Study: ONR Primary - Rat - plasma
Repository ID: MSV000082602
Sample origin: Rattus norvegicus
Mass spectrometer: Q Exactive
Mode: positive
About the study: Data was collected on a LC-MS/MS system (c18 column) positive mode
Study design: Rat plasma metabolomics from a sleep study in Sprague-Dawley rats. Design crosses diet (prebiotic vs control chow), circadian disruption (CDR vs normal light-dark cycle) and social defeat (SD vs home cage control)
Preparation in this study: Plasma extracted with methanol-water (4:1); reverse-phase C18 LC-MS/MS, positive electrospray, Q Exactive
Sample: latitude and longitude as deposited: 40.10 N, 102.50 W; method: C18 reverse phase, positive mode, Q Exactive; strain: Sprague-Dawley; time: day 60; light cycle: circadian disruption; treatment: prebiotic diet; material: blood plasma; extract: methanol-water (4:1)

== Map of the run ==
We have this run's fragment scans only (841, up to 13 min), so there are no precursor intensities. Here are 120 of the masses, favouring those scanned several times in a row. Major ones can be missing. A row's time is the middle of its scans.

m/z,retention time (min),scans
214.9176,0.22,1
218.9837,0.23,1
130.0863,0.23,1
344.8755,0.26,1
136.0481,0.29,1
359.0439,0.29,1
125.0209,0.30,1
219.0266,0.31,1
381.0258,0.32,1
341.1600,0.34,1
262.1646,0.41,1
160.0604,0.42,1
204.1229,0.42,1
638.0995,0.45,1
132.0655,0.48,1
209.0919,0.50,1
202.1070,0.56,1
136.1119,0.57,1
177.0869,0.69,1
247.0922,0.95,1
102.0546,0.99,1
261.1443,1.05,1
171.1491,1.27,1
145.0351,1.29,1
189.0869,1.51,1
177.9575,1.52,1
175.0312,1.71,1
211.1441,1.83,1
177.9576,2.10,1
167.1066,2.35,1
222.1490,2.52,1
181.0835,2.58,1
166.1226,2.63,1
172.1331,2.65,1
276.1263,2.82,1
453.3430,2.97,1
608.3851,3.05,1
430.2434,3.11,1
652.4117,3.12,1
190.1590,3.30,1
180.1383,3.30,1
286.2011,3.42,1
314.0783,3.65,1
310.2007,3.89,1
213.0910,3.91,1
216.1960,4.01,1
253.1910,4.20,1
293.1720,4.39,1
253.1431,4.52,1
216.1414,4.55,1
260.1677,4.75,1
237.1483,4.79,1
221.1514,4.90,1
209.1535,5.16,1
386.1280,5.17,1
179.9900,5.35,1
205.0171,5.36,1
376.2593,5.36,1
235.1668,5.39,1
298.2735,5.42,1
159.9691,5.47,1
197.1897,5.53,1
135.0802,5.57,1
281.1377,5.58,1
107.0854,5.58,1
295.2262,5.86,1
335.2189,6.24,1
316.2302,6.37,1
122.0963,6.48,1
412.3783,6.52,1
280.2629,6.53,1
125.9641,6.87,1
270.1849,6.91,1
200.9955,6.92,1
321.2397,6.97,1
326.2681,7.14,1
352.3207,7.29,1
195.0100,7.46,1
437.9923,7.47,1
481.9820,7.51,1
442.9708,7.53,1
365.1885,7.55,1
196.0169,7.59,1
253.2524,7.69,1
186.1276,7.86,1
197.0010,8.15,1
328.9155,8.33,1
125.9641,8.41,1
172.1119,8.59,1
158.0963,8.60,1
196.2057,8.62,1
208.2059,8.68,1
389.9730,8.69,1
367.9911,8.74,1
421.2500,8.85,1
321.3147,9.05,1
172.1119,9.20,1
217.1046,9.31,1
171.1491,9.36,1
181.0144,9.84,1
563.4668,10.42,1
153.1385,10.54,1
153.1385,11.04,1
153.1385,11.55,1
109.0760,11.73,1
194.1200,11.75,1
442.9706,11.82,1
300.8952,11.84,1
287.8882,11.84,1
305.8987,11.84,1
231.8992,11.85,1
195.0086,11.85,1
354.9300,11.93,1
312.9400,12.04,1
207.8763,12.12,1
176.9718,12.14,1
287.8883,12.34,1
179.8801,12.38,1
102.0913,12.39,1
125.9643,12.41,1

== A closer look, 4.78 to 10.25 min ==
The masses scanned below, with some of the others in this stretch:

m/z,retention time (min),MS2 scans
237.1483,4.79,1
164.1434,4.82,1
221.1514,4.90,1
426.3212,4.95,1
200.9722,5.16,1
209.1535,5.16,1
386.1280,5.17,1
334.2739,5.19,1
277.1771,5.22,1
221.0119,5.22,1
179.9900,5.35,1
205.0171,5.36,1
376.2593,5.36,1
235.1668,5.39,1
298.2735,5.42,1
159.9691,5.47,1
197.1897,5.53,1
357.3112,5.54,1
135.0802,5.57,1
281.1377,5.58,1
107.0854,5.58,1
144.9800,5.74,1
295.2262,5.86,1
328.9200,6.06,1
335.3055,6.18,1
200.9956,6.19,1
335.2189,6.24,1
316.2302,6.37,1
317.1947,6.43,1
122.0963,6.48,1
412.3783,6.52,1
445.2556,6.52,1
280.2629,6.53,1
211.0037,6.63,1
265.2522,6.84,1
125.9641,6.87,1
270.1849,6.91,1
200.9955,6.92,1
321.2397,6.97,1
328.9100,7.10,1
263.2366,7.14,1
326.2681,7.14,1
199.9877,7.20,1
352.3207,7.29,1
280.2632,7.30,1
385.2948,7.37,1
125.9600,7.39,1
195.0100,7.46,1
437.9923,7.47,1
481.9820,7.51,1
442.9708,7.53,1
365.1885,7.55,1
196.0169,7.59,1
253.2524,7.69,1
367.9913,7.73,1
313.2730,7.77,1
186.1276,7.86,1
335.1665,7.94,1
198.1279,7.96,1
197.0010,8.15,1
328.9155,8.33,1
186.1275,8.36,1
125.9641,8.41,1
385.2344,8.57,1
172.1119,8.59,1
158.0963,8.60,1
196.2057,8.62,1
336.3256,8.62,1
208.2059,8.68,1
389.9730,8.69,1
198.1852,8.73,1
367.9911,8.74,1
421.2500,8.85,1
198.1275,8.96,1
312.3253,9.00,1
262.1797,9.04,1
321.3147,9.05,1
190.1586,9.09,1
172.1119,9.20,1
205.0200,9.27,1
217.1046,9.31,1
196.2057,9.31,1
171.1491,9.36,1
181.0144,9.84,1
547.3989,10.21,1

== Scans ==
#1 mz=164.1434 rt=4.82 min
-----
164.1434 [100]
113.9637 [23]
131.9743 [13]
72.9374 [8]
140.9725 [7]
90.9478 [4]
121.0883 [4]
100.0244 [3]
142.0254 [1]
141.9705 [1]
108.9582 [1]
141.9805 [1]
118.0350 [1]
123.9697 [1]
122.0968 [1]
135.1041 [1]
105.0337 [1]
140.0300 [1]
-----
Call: Tentative composition C11H18N+. Another ion of the same compound would help confirm this.

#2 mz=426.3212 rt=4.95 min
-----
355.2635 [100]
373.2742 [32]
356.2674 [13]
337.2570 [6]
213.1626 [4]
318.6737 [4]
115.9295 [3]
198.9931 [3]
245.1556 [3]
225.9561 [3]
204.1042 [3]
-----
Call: [M+NH4]+ of C24H40O5: cholic acid, CC(CCC(=O)O)C1CCC2C3C(O)CC4CC(O)CCC4(C)C3CC(O)C12C, or an isomer much like it. Class: Steroids and steroid derivatives. This scan alone may not settle the call.
Annotated peaks: 373.2742 C24H37O3+; 355.2635 C24H35O2+
Ranked candidates for C24H40O5 [M+NH4]+: cholic acid, CC(CCC(=O)O)C1CCC2C3C(O)CC4CC(O)CCC4(C)C3CC(O)C12C 0.41; Muricholic acid, CC(CCC(=O)O)C1CCC2C3C(O)C(O)C4CC(O)CCC4(C)C3CCC12C 0.09; CC(CCC(=O)O)C1C(O)CC2C3C(O)CC4CCCCC4(C)C3CC(O)C21C 0.06; CC(CCC(=O)O)C1CC(O)C2C3CCC4CC(O)CCC4(C)C3C(O)CC12C 0.04; 1,3,12-Trihydroxycholan-24-oic acid, CC(CCC(=O)O)C1CCC2C3CCC4CC(O)CC(O)C4(C)C3CC(O)C12C 0.04; none of these 0.36

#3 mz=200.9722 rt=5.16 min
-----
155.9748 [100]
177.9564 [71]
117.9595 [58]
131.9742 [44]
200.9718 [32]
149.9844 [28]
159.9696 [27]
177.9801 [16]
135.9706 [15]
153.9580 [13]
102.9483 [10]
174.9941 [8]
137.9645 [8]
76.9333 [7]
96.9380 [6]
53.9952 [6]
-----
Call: Reads as inorganic or metal-containing ion.

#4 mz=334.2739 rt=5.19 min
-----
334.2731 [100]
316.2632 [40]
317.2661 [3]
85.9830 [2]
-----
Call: C21H36NO2+; most likely C21H35NO2 as [M+H]+. No structure assigned.
Annotated peaks: 334.2731 C21H36NO2+ (precursor); 316.2632 C21H34NO+
Ranked candidates for C21H35NO2 [M+H]+: Preubetain H, CC(O)CCCCCCCC1CC(O)C(Cc2ccccc2)N1C 0.07; Preubetain I, CCC(O)CCCCCCC1CC(O)C(Cc2ccccc2)N1C 0.04; Preubetain K, CCCC(O)CCCCCC1CC(O)C(Cc2ccccc2)N1C 0.03; none of these 0.86

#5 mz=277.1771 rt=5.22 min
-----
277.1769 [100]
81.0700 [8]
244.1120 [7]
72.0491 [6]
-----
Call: Tentative composition C15H26NaO3+. Another ion of the same compound would help confirm this.

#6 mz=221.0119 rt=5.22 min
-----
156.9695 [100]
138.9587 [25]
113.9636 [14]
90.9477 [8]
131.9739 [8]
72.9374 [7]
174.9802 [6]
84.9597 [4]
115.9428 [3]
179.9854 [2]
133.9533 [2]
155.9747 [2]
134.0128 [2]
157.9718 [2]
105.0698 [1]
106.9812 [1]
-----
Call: Reads as inorganic or metal-containing ion.

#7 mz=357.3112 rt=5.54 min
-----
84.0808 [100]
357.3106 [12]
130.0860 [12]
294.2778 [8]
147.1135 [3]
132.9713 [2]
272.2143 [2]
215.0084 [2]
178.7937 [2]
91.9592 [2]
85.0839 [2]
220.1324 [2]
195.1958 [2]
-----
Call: C20H41N2O3+; most likely C20H40N2O3 as [M+H]+. No structure assigned. Class: Carboxylic acids and derivatives.
Annotated peaks: 357.3106 C20H41N2O3+ (precursor); 130.0860 C6H12NO2+; 84.0808 C5H10N+
Ranked candidates for C20H40N2O3 [M+H]+: N6-myristoyl lysine, CCCCCCCCCCCCCC(=O)NCCCCC(N)C(=O)O 0.13; Lys-C14:0, CCCCCCCCCCCCCC(=O)NC(CCCCN)C(=O)O 0.13; none of these 0.74

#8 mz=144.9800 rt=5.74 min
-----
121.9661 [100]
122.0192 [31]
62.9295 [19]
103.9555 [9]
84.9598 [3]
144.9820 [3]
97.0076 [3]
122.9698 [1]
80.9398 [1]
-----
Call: Reads as inorganic or metal-containing ion.

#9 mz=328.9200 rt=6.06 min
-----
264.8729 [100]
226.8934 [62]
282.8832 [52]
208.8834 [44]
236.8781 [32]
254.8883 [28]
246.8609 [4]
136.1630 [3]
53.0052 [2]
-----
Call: Reads as inorganic or metal-containing ion.

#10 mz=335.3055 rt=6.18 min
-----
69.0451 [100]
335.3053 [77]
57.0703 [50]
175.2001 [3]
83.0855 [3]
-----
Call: Ion formula C21H39N2O+; adduct and structure open. This scan alone may not settle the call.
Annotated peaks: 335.3053 C21H39N2O+ (precursor); 69.0451 C3H5N2+; 57.0703 C4H9+
Ranked candidates for C21H38N2O [M+H]+: 1-imidazol-1-yloctadecan-1-one, CCCCCCCCCCCCCCCCCC(=O)n1ccnc1 0.05; 1-(3-cyclohexyl-3-nonoxypropyl)imidazole, CCCCCCCCCOC(CCn1ccnc1)C1CCCCC1 0.03; 1-(1H-imidazol-2-yl)octadecan-1-one, CCCCCCCCCCCCCCCCCC(=O)c1ncc[nH]1 0.03; none of these 0.89

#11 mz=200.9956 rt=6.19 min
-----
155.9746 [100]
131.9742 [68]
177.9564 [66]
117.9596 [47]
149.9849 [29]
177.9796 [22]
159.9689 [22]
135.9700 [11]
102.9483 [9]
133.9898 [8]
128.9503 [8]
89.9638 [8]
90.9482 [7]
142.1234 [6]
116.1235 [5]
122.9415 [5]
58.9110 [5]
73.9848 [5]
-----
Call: Reads as inorganic or metal-containing ion.

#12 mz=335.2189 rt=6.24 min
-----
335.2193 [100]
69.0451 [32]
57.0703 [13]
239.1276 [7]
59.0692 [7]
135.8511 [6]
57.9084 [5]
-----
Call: Not annotated.

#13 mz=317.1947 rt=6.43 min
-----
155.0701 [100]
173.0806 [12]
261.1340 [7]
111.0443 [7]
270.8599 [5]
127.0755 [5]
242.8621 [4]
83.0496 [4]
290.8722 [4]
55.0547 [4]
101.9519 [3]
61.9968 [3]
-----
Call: Tentative composition C16H29O6+.
Annotated peaks: 261.1340 C12H21O6+; 173.0806 C8H13O4+; 155.0701 C8H11O3+; 127.0755 C7H11O2+; 111.0443 C6H7O2+; 83.0496 C5H7O+
Ranked candidates for C16H30O7 [M+H-H2O]+: 6-[2-[2-(2-butoxyethoxy)ethoxy]ethoxy]-6-oxohexanoic acid, CCCCOCCOCCOCCOC(=O)CCCCC(=O)O 0.18; CCCCOCCOCCOC(=O)CCCCC(=O)OCCO (in silico) 0.06; none of these 0.76

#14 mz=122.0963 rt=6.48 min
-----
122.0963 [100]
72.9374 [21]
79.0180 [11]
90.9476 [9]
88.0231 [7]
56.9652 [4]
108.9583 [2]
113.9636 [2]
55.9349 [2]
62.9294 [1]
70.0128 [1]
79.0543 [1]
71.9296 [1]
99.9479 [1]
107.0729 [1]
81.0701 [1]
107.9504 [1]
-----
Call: Tentative composition C8H12N+. The call may need more than this one scan.

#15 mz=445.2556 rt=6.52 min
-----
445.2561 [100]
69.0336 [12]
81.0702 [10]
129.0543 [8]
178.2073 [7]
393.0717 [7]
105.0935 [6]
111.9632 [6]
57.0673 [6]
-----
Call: Tentative composition C24H38NaO6+.

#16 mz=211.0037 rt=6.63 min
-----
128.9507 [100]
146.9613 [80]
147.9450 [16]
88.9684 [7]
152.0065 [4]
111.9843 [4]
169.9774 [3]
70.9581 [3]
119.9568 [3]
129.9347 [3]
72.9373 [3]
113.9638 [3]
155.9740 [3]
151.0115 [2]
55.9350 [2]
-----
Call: Reads as inorganic or metal-containing ion.

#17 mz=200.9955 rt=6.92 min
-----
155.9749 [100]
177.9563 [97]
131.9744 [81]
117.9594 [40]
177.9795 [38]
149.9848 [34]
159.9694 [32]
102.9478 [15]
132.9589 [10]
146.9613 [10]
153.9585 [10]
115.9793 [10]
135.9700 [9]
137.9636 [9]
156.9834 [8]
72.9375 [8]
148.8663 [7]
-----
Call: Reads as inorganic or metal-containing ion.

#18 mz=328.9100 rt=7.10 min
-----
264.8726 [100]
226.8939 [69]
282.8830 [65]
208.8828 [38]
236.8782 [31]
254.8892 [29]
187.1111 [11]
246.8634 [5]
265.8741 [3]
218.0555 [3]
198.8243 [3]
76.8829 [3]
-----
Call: Reads as inorganic or metal-containing ion.

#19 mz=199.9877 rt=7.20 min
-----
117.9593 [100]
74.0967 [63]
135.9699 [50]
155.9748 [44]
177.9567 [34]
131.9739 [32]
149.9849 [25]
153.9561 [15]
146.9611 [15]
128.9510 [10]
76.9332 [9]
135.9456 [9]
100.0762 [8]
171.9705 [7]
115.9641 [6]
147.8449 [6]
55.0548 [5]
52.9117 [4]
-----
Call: Reads as inorganic or metal-containing ion. This scan alone may not settle the call.

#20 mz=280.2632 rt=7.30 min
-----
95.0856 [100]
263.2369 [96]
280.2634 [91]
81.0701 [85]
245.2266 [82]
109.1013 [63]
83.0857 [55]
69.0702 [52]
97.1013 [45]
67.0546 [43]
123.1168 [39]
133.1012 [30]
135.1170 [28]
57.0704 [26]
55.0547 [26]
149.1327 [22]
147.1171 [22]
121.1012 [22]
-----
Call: Ion formula C18H34NO+; adduct and structure open. Class: Fatty Acyls.
Annotated peaks: 280.2634 C18H34NO+ (precursor); 263.2369 C18H31O+; 245.2266 C18H29+; 149.1327 C11H17+; 147.1171 C11H15+; 135.1170 C10H15+; 133.1012 C10H13+; 123.1168 C9H15+; 121.1012 C9H13+; 109.1013 C8H13+; 97.1013 C7H13+; 95.0856 C7H11+; 83.0857 C6H11+; 81.0701 C6H9+; 69.0702 C5H9+; 67.0546 C5H7+; 57.0704 C4H9+; 55.0547 C4H7+

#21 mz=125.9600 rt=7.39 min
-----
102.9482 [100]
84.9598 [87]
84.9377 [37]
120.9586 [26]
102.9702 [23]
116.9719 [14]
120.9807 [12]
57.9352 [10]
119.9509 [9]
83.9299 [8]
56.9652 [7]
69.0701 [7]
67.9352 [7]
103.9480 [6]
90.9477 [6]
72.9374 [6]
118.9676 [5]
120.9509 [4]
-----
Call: Reads as inorganic or metal-containing ion.

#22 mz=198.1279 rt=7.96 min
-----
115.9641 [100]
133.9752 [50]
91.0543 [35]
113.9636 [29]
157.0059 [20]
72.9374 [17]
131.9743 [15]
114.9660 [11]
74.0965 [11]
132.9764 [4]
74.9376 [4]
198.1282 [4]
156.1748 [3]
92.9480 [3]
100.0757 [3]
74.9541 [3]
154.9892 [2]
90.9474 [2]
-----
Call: Ion formula C14H16N+; adduct and structure open. Some main peaks are unassigned, so the spectrum may be mixed.

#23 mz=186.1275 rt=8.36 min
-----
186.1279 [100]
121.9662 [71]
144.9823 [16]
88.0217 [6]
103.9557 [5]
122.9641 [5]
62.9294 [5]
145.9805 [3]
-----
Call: Reads as inorganic or metal-containing ion.

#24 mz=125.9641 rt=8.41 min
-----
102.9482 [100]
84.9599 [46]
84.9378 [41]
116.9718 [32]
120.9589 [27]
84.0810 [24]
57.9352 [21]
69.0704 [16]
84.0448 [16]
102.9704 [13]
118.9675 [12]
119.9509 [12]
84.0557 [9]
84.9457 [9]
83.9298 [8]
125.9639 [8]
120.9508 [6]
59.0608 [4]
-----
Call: Reads as inorganic or metal-containing ion.

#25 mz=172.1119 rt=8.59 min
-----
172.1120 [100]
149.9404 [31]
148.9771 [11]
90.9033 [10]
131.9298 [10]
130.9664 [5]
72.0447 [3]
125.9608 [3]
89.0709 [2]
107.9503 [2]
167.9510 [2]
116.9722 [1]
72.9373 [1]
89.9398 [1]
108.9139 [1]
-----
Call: Not annotated.

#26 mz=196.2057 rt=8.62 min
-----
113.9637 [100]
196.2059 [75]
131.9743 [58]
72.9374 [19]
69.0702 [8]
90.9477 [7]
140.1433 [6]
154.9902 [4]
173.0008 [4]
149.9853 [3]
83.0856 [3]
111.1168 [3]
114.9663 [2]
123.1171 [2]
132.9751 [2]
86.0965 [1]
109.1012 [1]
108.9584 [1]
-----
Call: Reads as inorganic or metal-containing ion.

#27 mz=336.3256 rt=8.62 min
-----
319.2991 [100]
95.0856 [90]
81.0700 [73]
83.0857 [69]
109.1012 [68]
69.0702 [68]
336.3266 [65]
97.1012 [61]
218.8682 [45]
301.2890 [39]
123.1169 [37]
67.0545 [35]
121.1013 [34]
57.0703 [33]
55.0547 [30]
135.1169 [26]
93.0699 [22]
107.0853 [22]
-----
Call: A weak lead: FA 22:2 amide, C22H41NO, [M+H]+.
Annotated peaks: 336.3266 C22H42NO+ (precursor); 319.2991 C22H39O+; 301.2890 C22H37+; 135.1169 C10H15+; 123.1169 C9H15+; 121.1013 C9H13+; 109.1012 C8H13+; 107.0853 C8H11+; 97.1012 C7H13+; 95.0856 C7H11+; 93.0699 C7H9+; 83.0857 C6H11+; 81.0700 C6H9+; 69.0702 C5H9+; 67.0545 C5H7+; 57.0703 C4H9+; 55.0547 C4H7+

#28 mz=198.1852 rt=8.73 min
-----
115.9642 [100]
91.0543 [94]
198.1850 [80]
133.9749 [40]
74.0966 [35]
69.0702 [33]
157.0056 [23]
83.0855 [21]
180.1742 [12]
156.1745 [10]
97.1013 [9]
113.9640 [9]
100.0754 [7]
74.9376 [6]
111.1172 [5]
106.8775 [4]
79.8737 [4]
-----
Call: C12H24NO+; most likely C12H23NO as [M+H]+. No structure assigned.
Annotated peaks: 198.1850 C12H24NO+ (precursor); 180.1742 C12H22N+; 156.1745 C10H22N+; 111.1172 C8H15+; 100.0754 C5H10NO+; 97.1013 C7H13+; 91.0543 C7H7+; 83.0855 C6H11+; 74.0966 C4H12N+; 69.0702 C5H9+
Ranked candidates for C12H23NO [M+H]+: Azacyclotridecan-2-one, O=C1CCCCCCCCCCCN1 0.26; 2-cyclohexyl-N,N-diethylacetamide, CCN(CC)C(=O)CC1CCCCC1 0.05; none of these 0.69

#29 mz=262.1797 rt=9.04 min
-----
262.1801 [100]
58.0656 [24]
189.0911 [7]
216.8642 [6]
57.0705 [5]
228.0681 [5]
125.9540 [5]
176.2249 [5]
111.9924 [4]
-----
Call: Ion formula C16H24NO2+; adduct and structure open. This scan alone may not settle the call.
Annotated peaks: 262.1801 C16H24NO2+ (precursor); 189.0911 C12H13O2+; 58.0656 C3H8N+; 57.0705 C4H9+
Ranked candidates for C16H25NO3 [M+H-H2O]+: Axomadol, COc1cccc(C2(O)CC(O)CCC2CN(C)C)c1 0.28; none of these 0.72

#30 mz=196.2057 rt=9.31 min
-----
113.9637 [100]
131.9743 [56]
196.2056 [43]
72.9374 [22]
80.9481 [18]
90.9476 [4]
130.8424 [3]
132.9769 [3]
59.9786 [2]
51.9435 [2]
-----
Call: Reads as inorganic or metal-containing ion.

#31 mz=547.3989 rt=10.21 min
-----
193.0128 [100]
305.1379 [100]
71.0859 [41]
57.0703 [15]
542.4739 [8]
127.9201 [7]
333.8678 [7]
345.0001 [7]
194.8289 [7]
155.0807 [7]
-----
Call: C33H55O6+; most likely C33H54O6 as [M+H]+. No structure assigned. Class: Benzene and substituted derivatives.
Annotated peaks: 305.1379 C17H21O5+; 193.0128 C9H5O5+; 71.0859 C5H11+; 57.0703 C4H9+

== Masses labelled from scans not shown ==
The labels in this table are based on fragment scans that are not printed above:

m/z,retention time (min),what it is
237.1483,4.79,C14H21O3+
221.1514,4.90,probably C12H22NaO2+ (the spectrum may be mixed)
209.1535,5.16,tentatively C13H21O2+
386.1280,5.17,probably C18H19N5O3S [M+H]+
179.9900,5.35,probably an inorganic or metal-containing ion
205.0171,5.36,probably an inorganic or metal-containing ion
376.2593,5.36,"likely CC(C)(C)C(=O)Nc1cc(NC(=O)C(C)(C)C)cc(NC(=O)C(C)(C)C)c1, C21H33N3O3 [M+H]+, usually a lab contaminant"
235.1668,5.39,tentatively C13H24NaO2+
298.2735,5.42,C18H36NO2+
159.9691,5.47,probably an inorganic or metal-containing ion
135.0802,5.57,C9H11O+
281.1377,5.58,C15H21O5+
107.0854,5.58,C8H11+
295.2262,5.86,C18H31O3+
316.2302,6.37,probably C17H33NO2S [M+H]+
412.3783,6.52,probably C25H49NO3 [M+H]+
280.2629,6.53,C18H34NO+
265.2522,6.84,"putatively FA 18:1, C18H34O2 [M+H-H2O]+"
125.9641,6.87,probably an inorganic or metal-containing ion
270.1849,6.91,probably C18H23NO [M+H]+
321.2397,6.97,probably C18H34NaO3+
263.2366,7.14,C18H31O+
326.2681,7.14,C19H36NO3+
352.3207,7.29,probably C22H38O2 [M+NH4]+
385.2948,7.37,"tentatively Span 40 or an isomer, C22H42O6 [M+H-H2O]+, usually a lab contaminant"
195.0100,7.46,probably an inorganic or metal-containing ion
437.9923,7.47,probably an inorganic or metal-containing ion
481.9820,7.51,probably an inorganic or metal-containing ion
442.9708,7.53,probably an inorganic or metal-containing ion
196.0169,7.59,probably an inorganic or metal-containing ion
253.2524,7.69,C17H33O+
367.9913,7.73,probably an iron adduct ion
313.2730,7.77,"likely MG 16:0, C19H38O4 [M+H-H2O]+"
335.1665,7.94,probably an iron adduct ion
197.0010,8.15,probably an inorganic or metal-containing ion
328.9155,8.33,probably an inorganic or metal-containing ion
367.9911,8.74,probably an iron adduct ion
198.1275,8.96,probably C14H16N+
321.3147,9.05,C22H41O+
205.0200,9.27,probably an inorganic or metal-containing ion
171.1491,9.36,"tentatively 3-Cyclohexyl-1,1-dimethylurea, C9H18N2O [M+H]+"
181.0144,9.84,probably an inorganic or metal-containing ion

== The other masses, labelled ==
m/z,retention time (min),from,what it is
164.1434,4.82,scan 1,tentatively C11H18N+
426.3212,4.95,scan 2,"likely cholic acid or an isomer, C24H40O5 [M+NH4]+"
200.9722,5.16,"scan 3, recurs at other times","probably an inorganic or metal-containing ion (perhaps background, or a peak's tail)"
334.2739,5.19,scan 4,probably C21H35NO2 [M+H]+
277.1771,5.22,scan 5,tentatively C15H26NaO3+
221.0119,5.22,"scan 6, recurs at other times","probably an inorganic or metal-containing ion (perhaps background, or a peak's tail)"
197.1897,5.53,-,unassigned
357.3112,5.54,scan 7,probably C20H40N2O3 [M+H]+
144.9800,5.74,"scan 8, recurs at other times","probably an inorganic or metal-containing ion (perhaps background, or a peak's tail)"
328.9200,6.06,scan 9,probably an inorganic or metal-containing ion
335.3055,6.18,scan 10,probably C21H39N2O+
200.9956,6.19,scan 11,probably an inorganic or metal-containing ion
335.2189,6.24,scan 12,unassigned
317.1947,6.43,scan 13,tentatively C16H29O6+
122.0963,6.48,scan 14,tentatively C8H12N+
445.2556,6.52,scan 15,tentatively C24H38NaO6+
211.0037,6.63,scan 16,probably an inorganic or metal-containing ion
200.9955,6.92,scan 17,probably an inorganic or metal-containing ion
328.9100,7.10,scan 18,probably an inorganic or metal-containing ion
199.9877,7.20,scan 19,probably an inorganic or metal-containing ion
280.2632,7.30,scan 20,C18H34NO+
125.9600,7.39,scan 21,probably an inorganic or metal-containing ion
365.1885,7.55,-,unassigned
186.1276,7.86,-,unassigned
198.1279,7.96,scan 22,probably C14H16N+ (the spectrum may be mixed)
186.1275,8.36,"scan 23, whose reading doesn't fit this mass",unassigned
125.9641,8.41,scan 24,probably an inorganic or metal-containing ion
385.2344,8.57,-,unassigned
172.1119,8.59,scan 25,unassigned
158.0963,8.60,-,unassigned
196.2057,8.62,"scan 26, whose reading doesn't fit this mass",unassigned
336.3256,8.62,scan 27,"tentatively FA 22:2 amide, C22H41NO [M+H]+, usually a lab contaminant"
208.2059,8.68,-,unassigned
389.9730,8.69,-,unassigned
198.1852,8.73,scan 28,probably C12H23NO [M+H]+
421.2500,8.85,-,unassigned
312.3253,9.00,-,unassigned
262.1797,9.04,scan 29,probably C16H24NO2+
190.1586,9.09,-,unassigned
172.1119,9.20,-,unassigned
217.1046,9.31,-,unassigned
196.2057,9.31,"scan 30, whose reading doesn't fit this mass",unassigned
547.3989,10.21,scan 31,probably C33H54O6 [M+H]+